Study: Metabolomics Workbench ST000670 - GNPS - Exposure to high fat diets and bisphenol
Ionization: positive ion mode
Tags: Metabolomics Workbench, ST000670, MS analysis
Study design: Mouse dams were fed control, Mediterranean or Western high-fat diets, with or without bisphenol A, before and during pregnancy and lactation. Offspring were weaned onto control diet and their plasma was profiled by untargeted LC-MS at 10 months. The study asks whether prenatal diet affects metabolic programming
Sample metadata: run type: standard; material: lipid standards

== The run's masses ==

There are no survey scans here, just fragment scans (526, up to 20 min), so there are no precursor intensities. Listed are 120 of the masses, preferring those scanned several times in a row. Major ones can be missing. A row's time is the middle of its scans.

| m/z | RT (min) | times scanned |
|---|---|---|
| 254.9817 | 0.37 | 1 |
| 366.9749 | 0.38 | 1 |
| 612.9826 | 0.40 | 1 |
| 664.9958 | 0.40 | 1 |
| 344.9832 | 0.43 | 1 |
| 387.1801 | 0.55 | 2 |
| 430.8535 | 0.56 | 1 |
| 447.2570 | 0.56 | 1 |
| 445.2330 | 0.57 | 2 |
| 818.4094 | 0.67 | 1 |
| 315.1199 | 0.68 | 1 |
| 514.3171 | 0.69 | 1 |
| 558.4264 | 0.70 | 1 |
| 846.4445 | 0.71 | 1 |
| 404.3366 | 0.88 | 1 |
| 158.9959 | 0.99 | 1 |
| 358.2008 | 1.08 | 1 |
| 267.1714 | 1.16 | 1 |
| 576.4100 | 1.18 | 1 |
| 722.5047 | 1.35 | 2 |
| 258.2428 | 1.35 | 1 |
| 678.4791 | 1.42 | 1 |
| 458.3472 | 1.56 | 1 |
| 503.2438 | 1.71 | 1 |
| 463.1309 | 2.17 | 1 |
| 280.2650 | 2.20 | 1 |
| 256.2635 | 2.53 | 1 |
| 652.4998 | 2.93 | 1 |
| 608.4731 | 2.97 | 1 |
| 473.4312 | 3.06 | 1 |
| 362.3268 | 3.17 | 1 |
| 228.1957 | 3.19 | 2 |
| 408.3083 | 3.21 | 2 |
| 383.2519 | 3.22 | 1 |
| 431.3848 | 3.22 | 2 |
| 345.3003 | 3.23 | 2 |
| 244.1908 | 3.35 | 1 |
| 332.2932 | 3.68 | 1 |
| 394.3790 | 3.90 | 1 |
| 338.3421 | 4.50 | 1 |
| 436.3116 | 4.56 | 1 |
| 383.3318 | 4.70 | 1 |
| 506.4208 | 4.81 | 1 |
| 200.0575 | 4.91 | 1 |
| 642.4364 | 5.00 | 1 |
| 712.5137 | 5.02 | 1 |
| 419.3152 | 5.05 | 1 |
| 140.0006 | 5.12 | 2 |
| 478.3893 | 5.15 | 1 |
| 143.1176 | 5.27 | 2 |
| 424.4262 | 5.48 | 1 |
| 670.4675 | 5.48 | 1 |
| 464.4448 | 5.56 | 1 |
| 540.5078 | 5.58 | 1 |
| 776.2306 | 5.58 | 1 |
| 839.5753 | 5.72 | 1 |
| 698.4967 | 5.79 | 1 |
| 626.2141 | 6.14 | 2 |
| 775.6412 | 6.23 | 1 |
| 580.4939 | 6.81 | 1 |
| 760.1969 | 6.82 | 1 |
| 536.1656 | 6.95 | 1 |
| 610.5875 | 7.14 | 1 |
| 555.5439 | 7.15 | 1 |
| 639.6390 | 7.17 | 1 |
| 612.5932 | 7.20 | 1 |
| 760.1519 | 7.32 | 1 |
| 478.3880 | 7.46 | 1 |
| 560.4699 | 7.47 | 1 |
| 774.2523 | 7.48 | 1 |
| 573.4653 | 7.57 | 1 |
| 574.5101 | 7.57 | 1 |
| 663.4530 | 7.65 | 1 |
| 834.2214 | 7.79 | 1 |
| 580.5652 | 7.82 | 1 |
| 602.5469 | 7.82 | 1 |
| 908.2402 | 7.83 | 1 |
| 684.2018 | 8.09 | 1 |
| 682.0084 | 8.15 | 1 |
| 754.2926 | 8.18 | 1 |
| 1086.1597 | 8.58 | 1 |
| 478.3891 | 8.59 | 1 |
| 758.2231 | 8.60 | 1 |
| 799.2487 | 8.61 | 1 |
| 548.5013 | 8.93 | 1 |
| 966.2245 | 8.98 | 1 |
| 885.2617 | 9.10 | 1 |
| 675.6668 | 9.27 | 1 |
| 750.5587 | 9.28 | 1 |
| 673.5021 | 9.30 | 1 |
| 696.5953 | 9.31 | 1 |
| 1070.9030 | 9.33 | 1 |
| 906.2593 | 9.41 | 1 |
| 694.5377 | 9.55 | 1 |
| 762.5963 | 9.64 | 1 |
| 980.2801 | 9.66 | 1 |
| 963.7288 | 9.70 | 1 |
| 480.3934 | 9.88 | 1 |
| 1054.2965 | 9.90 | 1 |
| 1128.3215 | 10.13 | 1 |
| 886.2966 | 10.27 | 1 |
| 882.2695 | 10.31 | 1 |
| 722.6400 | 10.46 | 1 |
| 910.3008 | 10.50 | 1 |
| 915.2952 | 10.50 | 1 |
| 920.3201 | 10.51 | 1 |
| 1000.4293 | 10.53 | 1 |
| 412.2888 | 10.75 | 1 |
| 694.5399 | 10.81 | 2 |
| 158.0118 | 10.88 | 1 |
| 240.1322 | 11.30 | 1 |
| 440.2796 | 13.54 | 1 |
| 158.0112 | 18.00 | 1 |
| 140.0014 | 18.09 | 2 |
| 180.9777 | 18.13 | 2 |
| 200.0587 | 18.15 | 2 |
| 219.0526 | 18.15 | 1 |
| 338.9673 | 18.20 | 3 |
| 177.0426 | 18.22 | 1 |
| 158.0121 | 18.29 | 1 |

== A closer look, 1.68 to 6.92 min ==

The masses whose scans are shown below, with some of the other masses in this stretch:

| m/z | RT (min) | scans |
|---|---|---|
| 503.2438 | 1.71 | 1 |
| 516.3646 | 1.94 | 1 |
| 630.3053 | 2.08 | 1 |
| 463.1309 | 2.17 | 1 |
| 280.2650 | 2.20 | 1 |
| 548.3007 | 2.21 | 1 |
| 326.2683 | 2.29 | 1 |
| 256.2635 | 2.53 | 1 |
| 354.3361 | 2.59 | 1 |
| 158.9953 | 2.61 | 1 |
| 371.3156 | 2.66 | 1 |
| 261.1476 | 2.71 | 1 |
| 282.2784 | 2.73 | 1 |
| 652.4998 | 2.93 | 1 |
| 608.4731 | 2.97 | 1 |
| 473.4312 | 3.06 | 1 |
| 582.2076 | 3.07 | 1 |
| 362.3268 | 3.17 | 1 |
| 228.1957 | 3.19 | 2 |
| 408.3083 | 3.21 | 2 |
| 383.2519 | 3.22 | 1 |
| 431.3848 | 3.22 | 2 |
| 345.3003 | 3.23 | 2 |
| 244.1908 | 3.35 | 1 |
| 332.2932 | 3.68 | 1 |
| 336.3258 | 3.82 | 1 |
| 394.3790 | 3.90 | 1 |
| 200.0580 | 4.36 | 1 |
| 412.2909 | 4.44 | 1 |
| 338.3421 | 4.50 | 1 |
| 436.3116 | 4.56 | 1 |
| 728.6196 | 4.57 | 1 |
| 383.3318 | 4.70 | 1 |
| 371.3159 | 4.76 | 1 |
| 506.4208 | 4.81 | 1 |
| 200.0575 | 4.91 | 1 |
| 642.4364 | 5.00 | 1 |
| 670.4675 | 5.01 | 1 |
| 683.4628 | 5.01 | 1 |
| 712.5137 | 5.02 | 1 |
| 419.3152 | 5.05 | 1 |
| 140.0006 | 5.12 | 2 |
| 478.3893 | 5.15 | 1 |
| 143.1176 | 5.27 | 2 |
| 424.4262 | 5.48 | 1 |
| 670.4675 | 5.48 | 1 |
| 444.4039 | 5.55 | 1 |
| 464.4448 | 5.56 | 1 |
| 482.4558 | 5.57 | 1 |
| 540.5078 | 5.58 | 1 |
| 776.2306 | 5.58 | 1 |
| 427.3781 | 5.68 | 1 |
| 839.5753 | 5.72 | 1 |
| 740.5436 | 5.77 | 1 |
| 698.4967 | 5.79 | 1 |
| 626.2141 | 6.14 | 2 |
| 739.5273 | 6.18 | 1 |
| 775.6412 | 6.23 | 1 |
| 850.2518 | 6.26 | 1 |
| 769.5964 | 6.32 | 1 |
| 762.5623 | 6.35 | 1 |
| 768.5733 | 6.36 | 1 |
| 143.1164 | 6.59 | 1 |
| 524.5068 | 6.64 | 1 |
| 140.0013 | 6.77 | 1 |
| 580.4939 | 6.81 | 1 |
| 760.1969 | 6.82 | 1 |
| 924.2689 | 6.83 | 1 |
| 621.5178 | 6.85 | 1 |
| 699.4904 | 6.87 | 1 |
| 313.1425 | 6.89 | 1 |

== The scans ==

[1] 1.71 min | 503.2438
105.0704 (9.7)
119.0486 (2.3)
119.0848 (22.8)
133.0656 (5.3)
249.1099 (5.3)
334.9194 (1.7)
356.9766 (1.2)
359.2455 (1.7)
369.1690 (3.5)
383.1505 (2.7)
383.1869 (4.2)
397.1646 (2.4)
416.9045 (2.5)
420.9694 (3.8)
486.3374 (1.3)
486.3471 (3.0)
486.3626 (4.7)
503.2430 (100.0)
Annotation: Ranked ion formulas (unconfirmed): C27H36KN4O3+ 0.56. The first would be C27H36N4O3 as [M+K]+. Under C27H36KN4O3+: peaks explained: 397.1646 C19H26KN4O3+, 369.1690 C18H26KN4O2+, 359.2455 C20H31N4O2+, 249.1099 C10H18KN4O+, 133.0656 C9H9O+, 119.0848 C9H11+, 119.0486 C8H7O+, 105.0704 C8H9+. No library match.

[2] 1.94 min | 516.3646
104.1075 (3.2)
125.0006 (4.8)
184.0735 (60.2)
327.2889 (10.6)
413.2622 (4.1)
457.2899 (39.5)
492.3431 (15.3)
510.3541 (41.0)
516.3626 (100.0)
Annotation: Mass differences fit C3H9N to 457.2899. Small ions: 104.1075 C5H14NO+. No confident formula. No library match.

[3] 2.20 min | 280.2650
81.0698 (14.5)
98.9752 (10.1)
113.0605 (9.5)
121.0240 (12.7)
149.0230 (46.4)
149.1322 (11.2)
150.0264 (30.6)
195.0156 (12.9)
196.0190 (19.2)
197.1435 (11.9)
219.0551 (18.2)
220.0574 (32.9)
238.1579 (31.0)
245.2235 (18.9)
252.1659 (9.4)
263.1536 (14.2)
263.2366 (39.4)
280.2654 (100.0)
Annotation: Small ions: 149.1322 C11H17+, 81.0698 C6H9+. No confident formula. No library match.

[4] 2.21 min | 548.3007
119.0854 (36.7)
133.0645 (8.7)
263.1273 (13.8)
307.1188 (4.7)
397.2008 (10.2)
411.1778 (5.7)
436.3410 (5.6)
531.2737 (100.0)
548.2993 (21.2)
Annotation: Ion C33H42NO6+, likely [M+NH4]+ of C33H38O6; structure open. Estimated probability 0.90.
Annotated peaks: m/z 548.2993 C33H42NO6+ precursor; m/z 531.2737 C33H39O6+ loss of NH3; m/z 411.1778 C24H27O6+ loss of C9H15N; m/z 397.2008 C24H29O5+ loss of C9H13NO; m/z 307.1188 C16H19O6+; m/z 263.1273 C15H19O4+; m/z 133.0645 C9H9O+; m/z 119.0854 C9H11+

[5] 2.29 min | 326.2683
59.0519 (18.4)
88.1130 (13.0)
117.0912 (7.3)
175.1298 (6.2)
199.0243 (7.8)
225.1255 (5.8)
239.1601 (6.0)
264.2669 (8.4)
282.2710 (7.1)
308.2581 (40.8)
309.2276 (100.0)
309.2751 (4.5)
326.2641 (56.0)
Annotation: Mass differences fit H2O to 308.2581. Small ions: 88.1130 C5H14N+. No confident formula. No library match.

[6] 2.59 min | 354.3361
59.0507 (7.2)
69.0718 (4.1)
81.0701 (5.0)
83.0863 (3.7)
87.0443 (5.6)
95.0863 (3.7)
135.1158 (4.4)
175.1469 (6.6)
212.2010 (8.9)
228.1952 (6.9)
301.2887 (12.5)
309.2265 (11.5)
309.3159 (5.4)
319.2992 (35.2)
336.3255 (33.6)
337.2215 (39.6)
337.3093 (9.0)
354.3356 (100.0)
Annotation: The ion is C22H44NO2+. Estimated probability 1.00.
Annotated peaks: m/z 354.3356 C22H44NO2+ precursor; m/z 337.3093 C22H41O2+ loss of NH3; m/z 336.3255 C22H42NO+ loss of H2O; m/z 319.2992 C22H39O+ loss of H2O + NH3; m/z 309.3159 C21H41O+ loss of CH3NO; m/z 301.2887 C22H37+ loss of 2 H2O + NH3; m/z 228.1952 C13H26NO2+ loss of C9H18; m/z 212.2010 C13H26NO+ loss of C9H18O; m/z 95.0863 C7H11+; m/z 87.0443 C4H7O2+; m/z 83.0863 C6H11+; m/z 81.0701 C6H9+

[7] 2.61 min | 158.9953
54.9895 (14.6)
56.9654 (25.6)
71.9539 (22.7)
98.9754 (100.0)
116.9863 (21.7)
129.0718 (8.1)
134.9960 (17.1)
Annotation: Reads as inorganic or metal-containing ion. Estimated probability 0.80.

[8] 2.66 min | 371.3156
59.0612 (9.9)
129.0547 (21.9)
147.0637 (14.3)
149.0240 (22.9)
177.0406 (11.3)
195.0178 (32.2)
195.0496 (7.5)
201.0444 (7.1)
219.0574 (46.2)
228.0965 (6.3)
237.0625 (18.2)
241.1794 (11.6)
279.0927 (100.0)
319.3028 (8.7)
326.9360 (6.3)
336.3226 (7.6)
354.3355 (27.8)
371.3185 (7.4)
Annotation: Ion C22H43O4+, likely [M+H]+ of C22H42O4; structure open. Some main peaks are unassigned, so the spectrum may be mixed.

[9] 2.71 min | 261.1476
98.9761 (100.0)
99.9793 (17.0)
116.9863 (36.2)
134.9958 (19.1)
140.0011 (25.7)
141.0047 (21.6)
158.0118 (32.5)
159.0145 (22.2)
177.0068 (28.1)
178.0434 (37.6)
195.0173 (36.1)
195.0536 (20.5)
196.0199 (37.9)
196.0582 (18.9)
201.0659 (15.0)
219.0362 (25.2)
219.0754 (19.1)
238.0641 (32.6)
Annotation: Best ion formula, uncertain: C16H21O3+. This ion alone may not settle the call. Some main peaks are unassigned, so the spectrum may be mixed.

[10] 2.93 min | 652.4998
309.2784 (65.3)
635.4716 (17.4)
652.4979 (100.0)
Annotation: Ion C34H70NO10+, likely [M+NH4]+ of C34H66O10; structure open. Estimated probability 0.99.
Annotated peaks: m/z 652.4979 C34H70NO10+ precursor; m/z 635.4716 C34H67O10+ loss of NH3; m/z 309.2784 C20H37O2+
Candidates for C34H66O10 [M+NH4]+, with the chance of each: CCCCCCCCC=CCCCCCCCC(=O)OCCOCCOCCOCCOCCOCCOCCOCCO (46%); none of these (54%)

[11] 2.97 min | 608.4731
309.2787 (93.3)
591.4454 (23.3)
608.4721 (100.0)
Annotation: Ion C32H66NO9+, likely [M+NH4]+ of C32H62O9; structure open. Estimated probability 1.00.
Annotated peaks: m/z 608.4721 C32H66NO9+ precursor; m/z 591.4454 C32H63O9+ loss of NH3; m/z 309.2787 C20H37O2+
Candidates for C32H62O9 [M+NH4]+, with the chance of each: CCCCCCCCC=CCCCCCCCC(=O)OCCOCCOCCOCCOCCOCCOCCO (in silico) (16%); none of these (84%)

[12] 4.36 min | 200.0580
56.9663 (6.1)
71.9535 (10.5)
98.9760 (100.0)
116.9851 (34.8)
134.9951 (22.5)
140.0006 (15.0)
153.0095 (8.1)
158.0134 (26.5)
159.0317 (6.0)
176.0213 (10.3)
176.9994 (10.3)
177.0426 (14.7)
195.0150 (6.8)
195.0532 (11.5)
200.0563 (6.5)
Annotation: Reads as calcium adduct ion (CaC7H14NO3+). Estimated probability 0.80.

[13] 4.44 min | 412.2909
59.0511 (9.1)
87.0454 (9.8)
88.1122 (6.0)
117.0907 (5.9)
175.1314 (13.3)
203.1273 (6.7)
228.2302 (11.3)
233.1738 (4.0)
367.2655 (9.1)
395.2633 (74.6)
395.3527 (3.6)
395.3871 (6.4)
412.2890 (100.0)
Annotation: Mass differences fit NH3 to 395.2633. Ranked ion formulas (unconfirmed): C19H42NO8+ 0.57. Under C19H42NO8+: fragment formulas: 395.2633 C19H39O8+, 233.1738 C12H25O4+, 203.1273 C10H19O4+, 117.0907 C6H13O2+. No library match.

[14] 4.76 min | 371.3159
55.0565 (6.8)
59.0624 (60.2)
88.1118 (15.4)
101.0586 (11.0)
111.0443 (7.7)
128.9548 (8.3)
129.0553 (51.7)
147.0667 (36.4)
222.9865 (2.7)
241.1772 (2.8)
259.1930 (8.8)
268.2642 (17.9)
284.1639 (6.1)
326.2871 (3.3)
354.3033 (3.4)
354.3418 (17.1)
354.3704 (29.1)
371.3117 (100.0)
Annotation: Small ions: 129.0553 C6H9O3+, 88.1118 C5H14N+. No confident formula. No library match.

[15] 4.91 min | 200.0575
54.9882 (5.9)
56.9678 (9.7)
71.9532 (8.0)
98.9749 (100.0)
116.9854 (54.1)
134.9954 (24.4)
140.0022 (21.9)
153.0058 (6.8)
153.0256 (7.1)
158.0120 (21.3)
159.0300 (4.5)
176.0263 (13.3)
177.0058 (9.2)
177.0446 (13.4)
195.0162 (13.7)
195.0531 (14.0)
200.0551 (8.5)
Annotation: Reads as calcium adduct ion (CaC7H14NO3+). Estimated probability 0.80.

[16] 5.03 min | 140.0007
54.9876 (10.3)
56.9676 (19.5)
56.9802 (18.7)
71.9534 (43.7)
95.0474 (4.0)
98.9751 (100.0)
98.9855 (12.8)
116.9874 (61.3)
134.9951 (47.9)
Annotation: Reads as inorganic or metal-containing ion. Estimated probability 0.80.

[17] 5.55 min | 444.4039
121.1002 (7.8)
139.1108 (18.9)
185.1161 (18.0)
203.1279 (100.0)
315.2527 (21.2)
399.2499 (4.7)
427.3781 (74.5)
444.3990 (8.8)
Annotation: Ion C26H54NO4+, likely [M+NH4]+ of C26H50O4; structure open. Estimated probability 1.00.
Annotated peaks: m/z 427.3781 C26H51O4+ loss of NH3; m/z 315.2527 C18H35O4+ loss of C8H19N; m/z 203.1279 C10H19O4+; m/z 139.1108 C9H15O+; m/z 121.1002 C9H13+

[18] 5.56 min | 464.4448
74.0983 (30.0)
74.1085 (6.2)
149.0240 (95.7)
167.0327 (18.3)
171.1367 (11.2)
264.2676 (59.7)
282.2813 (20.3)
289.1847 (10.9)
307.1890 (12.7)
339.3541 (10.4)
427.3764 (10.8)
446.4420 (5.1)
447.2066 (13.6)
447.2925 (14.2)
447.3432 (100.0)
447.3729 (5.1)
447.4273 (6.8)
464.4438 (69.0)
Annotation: Formula only (level 4): ion C30H58NO2+; adduct uncertain.
Annotated peaks: m/z 464.4438 C30H58NO2+ precursor; m/z 264.2676 C18H34N+

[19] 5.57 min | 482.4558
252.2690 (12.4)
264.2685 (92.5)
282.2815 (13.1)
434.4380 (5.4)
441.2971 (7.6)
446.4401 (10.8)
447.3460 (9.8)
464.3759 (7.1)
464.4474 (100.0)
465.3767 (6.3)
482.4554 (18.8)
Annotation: The fragments point to ceramide: Cer 18:1;O2/12:0, C30H59NO3, [M+H]+.
Annotated peaks: m/z 482.4554 C30H60NO3+ precursor; m/z 464.4474 C30H58NO2+ loss of H2O; m/z 434.4380 C29H56NO+ loss of CH4O2; m/z 264.2685 C18H34N+; m/z 252.2690 C17H34N+

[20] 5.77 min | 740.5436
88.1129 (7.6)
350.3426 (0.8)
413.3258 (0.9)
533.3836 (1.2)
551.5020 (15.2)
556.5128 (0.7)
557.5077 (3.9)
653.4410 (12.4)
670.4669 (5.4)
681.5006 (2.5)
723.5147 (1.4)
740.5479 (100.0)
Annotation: Level 4: C38H79NO10P+.
Annotated peaks: m/z 740.5479 C38H79NO10P+ precursor; m/z 723.5147 C38H76O10P+ loss of NH3; m/z 670.4669 C33H69NO10P+ loss of C5H10; m/z 653.4410 C33H66O10P+ loss of C5H13N; m/z 557.5077 C34H70O3P+ loss of C4H9NO7; m/z 556.5128 C37H66NO2+; m/z 551.5020 C35H67O4+; m/z 413.3258 C24H45O5+; m/z 350.3426 C23H44NO+; m/z 88.1129 C5H14N+

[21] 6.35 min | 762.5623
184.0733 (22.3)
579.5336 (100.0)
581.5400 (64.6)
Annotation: Ion C41H81NO9P+, likely [M+H]+ of C41H80NO9P; structure open. Estimated probability 0.81.
Annotated peaks: m/z 579.5336 C37H71O4+ loss of C4H10NO5P; m/z 184.0733 C5H15NO4P+
Candidates for C41H80NO9P [M+H]+, with the chance of each: CCCCCCCCCCCCCCCCC(=O)OCC(COP(=O)(O)OCCNC(C)=O)OC(=O)CCCCCCCCCCCCCCCC (44%); none of these (56%)

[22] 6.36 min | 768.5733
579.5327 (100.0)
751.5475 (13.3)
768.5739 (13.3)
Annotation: PG 34:0, C40H79O10P, [M+NH4]+; phosphatidylglycerol (or its isomer BMP) by its class-specific fragments.
Annotated peaks: m/z 768.5739 C40H83NO10P+ precursor; m/z 751.5475 C40H80O10P+ loss of NH3; m/z 579.5327 C37H71O4+

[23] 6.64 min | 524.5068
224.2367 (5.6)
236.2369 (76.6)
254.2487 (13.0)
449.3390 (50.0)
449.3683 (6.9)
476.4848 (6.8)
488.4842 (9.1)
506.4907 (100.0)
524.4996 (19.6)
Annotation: Probably Cer 33:1;O2, C33H65NO3, as [M+H]+. Estimated probability 0.77.
Annotated peaks: m/z 524.4996 C33H66NO3+ precursor; m/z 506.4907 C33H64NO2+ loss of H2O; m/z 488.4842 C33H62NO+ loss of 2 H2O; m/z 476.4848 C32H62NO+ loss of CH4O2; m/z 254.2487 C16H32NO+; m/z 236.2369 C16H30N+; m/z 224.2367 C15H30N+

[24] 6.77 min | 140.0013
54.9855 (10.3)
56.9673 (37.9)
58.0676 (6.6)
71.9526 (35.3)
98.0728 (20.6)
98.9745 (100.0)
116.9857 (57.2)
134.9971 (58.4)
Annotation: Reads as inorganic or metal-containing ion. Estimated probability 0.80.

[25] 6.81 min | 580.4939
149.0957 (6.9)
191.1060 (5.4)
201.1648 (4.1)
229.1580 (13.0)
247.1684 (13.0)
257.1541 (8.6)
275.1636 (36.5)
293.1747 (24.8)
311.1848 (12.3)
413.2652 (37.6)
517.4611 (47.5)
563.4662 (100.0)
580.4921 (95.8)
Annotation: Ion C35H66NO5+, likely [M+NH4]+ of C35H62O5; structure open. Estimated probability 0.88.
Annotated peaks: m/z 580.4921 C35H66NO5+ precursor; m/z 563.4662 C35H63O5+ loss of NH3; m/z 517.4611 C34H61O3+ loss of CH5NO2; m/z 311.1848 C17H27O5+; m/z 293.1747 C17H25O4+; m/z 275.1636 C17H23O3+; m/z 257.1541 C17H21O2+; m/z 247.1684 C16H23O2+; m/z 229.1580 C16H21O+; m/z 201.1648 C15H21+; m/z 191.1060 C12H15O2+; m/z 149.0957 C10H13O+

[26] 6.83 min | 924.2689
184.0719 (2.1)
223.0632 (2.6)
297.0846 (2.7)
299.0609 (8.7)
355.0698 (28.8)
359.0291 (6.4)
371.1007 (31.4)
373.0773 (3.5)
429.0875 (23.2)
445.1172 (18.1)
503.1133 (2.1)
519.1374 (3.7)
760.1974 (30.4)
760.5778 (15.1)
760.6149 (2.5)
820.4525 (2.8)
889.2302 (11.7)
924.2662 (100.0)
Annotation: Reads as siloxane background ion. Estimated probability 0.95.

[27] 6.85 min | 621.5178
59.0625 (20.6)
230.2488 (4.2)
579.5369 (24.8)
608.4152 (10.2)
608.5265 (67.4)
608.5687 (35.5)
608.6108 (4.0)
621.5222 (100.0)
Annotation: Best ion formula, uncertain: C37H69N2O5+. This ion alone may not settle the call. Some main peaks are unassigned, so the spectrum may be mixed.

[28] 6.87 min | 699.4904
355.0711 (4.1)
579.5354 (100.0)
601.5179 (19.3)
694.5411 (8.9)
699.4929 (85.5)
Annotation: Ion C37H73NaO8P+, likely [M+Na]+ of C37H73O8P; structure open. Estimated probability 0.94.
Annotated peaks: m/z 699.4929 C37H73NaO8P+ precursor; m/z 601.5179 C37H70NaO4+ loss of H3PO4; m/z 579.5354 C35H72NaO4+ loss of C2HO4P

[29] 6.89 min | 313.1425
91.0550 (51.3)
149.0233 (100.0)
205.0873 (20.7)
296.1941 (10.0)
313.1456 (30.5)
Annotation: [M+H]+ of C19H20O4; probably Benzyl butyl phthalate, CCCCOC(=O)c1ccccc1C(=O)OCc1ccccc1 or a near isomer. Estimated probability 0.80. Class: Benzene and substituted derivatives.
Annotated peaks: m/z 313.1456 C19H21O4+ precursor; m/z 205.0873 C12H13O3+ loss of C7H8O; m/z 149.0233 C8H5O3+ loss of C11H16O; m/z 91.0550 C7H7+
Candidates for C19H20O4 [M+H]+, with the chance of each: Benzyl butyl phthalate, CCCCOC(=O)c1ccccc1C(=O)OCc1ccccc1 (44%); none of these (56%)

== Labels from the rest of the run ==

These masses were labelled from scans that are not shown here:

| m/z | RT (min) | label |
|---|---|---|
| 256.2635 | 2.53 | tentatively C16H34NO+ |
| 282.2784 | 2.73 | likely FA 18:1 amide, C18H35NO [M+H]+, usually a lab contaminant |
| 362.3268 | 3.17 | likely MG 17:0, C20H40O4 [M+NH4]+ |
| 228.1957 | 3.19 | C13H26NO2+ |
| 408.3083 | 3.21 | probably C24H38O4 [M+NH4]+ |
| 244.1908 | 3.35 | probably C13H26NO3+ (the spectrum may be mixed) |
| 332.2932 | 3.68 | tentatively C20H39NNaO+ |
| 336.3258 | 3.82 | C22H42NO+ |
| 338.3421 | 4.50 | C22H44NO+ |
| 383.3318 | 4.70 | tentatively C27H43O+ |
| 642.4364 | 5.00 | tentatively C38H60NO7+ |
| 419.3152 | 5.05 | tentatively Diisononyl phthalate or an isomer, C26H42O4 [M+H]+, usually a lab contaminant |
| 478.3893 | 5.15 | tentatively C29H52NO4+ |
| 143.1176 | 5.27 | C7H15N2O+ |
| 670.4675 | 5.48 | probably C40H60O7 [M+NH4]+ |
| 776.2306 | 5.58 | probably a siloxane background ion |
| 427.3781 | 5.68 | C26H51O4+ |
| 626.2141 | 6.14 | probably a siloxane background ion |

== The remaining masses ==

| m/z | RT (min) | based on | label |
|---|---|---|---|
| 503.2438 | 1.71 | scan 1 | no label |
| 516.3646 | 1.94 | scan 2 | no label |
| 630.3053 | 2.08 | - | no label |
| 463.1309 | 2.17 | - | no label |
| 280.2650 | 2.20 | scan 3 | no label |
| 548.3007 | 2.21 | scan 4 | probably C33H38O6 [M+NH4]+ |
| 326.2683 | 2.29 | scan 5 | no label |
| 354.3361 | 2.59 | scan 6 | C22H44NO2+ |
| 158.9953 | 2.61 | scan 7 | probably an inorganic or metal-containing ion |
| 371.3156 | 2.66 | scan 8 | probably C22H42O4 [M+H]+ (the spectrum may be mixed) |
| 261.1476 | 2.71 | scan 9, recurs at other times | tentatively C16H21O3+ (the spectrum may be mixed) (perhaps background, or a peak's tail) |
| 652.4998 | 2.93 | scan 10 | probably C34H66O10 [M+NH4]+ |
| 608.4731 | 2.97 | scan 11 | probably C32H62O9 [M+NH4]+ |
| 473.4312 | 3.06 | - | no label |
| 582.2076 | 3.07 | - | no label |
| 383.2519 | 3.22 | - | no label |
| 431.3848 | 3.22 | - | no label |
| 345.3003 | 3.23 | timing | probably [M+H]+ of the molecule that gives 362.3268 (likely MG 17:0) |
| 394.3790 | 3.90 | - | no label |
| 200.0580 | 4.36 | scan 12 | probably a calcium adduct ion |
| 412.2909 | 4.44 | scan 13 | no label |
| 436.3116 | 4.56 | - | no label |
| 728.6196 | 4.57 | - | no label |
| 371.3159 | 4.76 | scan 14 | no label |
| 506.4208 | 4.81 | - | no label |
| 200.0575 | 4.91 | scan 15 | probably a calcium adduct ion |
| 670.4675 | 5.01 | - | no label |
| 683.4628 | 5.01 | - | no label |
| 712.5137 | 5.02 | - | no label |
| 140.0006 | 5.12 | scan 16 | probably an inorganic or metal-containing ion |
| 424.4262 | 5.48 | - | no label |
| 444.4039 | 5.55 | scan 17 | probably C26H50O4 [M+NH4]+ |
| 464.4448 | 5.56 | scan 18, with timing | probably [M+H-H2O]+ of the molecule that gives 482.4558 (Cer 18:1;O2/12:0) |
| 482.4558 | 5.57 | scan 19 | Cer 18:1;O2/12:0, C30H59NO3 [M+H]+ |
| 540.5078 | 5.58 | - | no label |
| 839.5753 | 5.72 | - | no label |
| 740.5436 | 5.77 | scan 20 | C38H79NO10P+ |
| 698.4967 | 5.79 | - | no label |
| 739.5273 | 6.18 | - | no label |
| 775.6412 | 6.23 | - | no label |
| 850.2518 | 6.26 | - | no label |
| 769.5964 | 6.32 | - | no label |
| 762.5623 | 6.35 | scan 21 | probably C41H80NO9P [M+H]+ |
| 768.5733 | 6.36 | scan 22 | PG 34:0 or its isomer BMP, C40H79O10P [M+NH4]+ |
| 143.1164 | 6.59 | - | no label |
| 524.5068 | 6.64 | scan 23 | likely Cer 33:1;O2, C33H65NO3 [M+H]+ |
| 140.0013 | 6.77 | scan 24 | probably an inorganic or metal-containing ion |
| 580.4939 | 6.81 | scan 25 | probably C35H62O5 [M+NH4]+ |
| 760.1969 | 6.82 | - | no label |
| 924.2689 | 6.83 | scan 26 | probably a siloxane background ion |
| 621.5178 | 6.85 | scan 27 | tentatively C37H69N2O5+ (the spectrum may be mixed) |
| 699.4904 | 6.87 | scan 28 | probably C37H73O8P [M+Na]+ |
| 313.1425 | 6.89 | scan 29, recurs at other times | likely Benzyl butyl phthalate or an isomer, C19H20O4 [M+H]+, usually a lab contaminant (perhaps background, or a peak's tail) |

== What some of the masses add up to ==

- At 3.17 min, 2 masses probably come from one molecule, likely MG 17:0 (C20H40O4): 362.3268 [M+NH4]+ and 345.3003 [M+H]+.
- At 5.57 min, 2 masses probably come from one molecule, Cer 18:1;O2/12:0 (C30H59NO3): 482.4558 [M+H]+ and 464.4448 [M+H-H2O]+.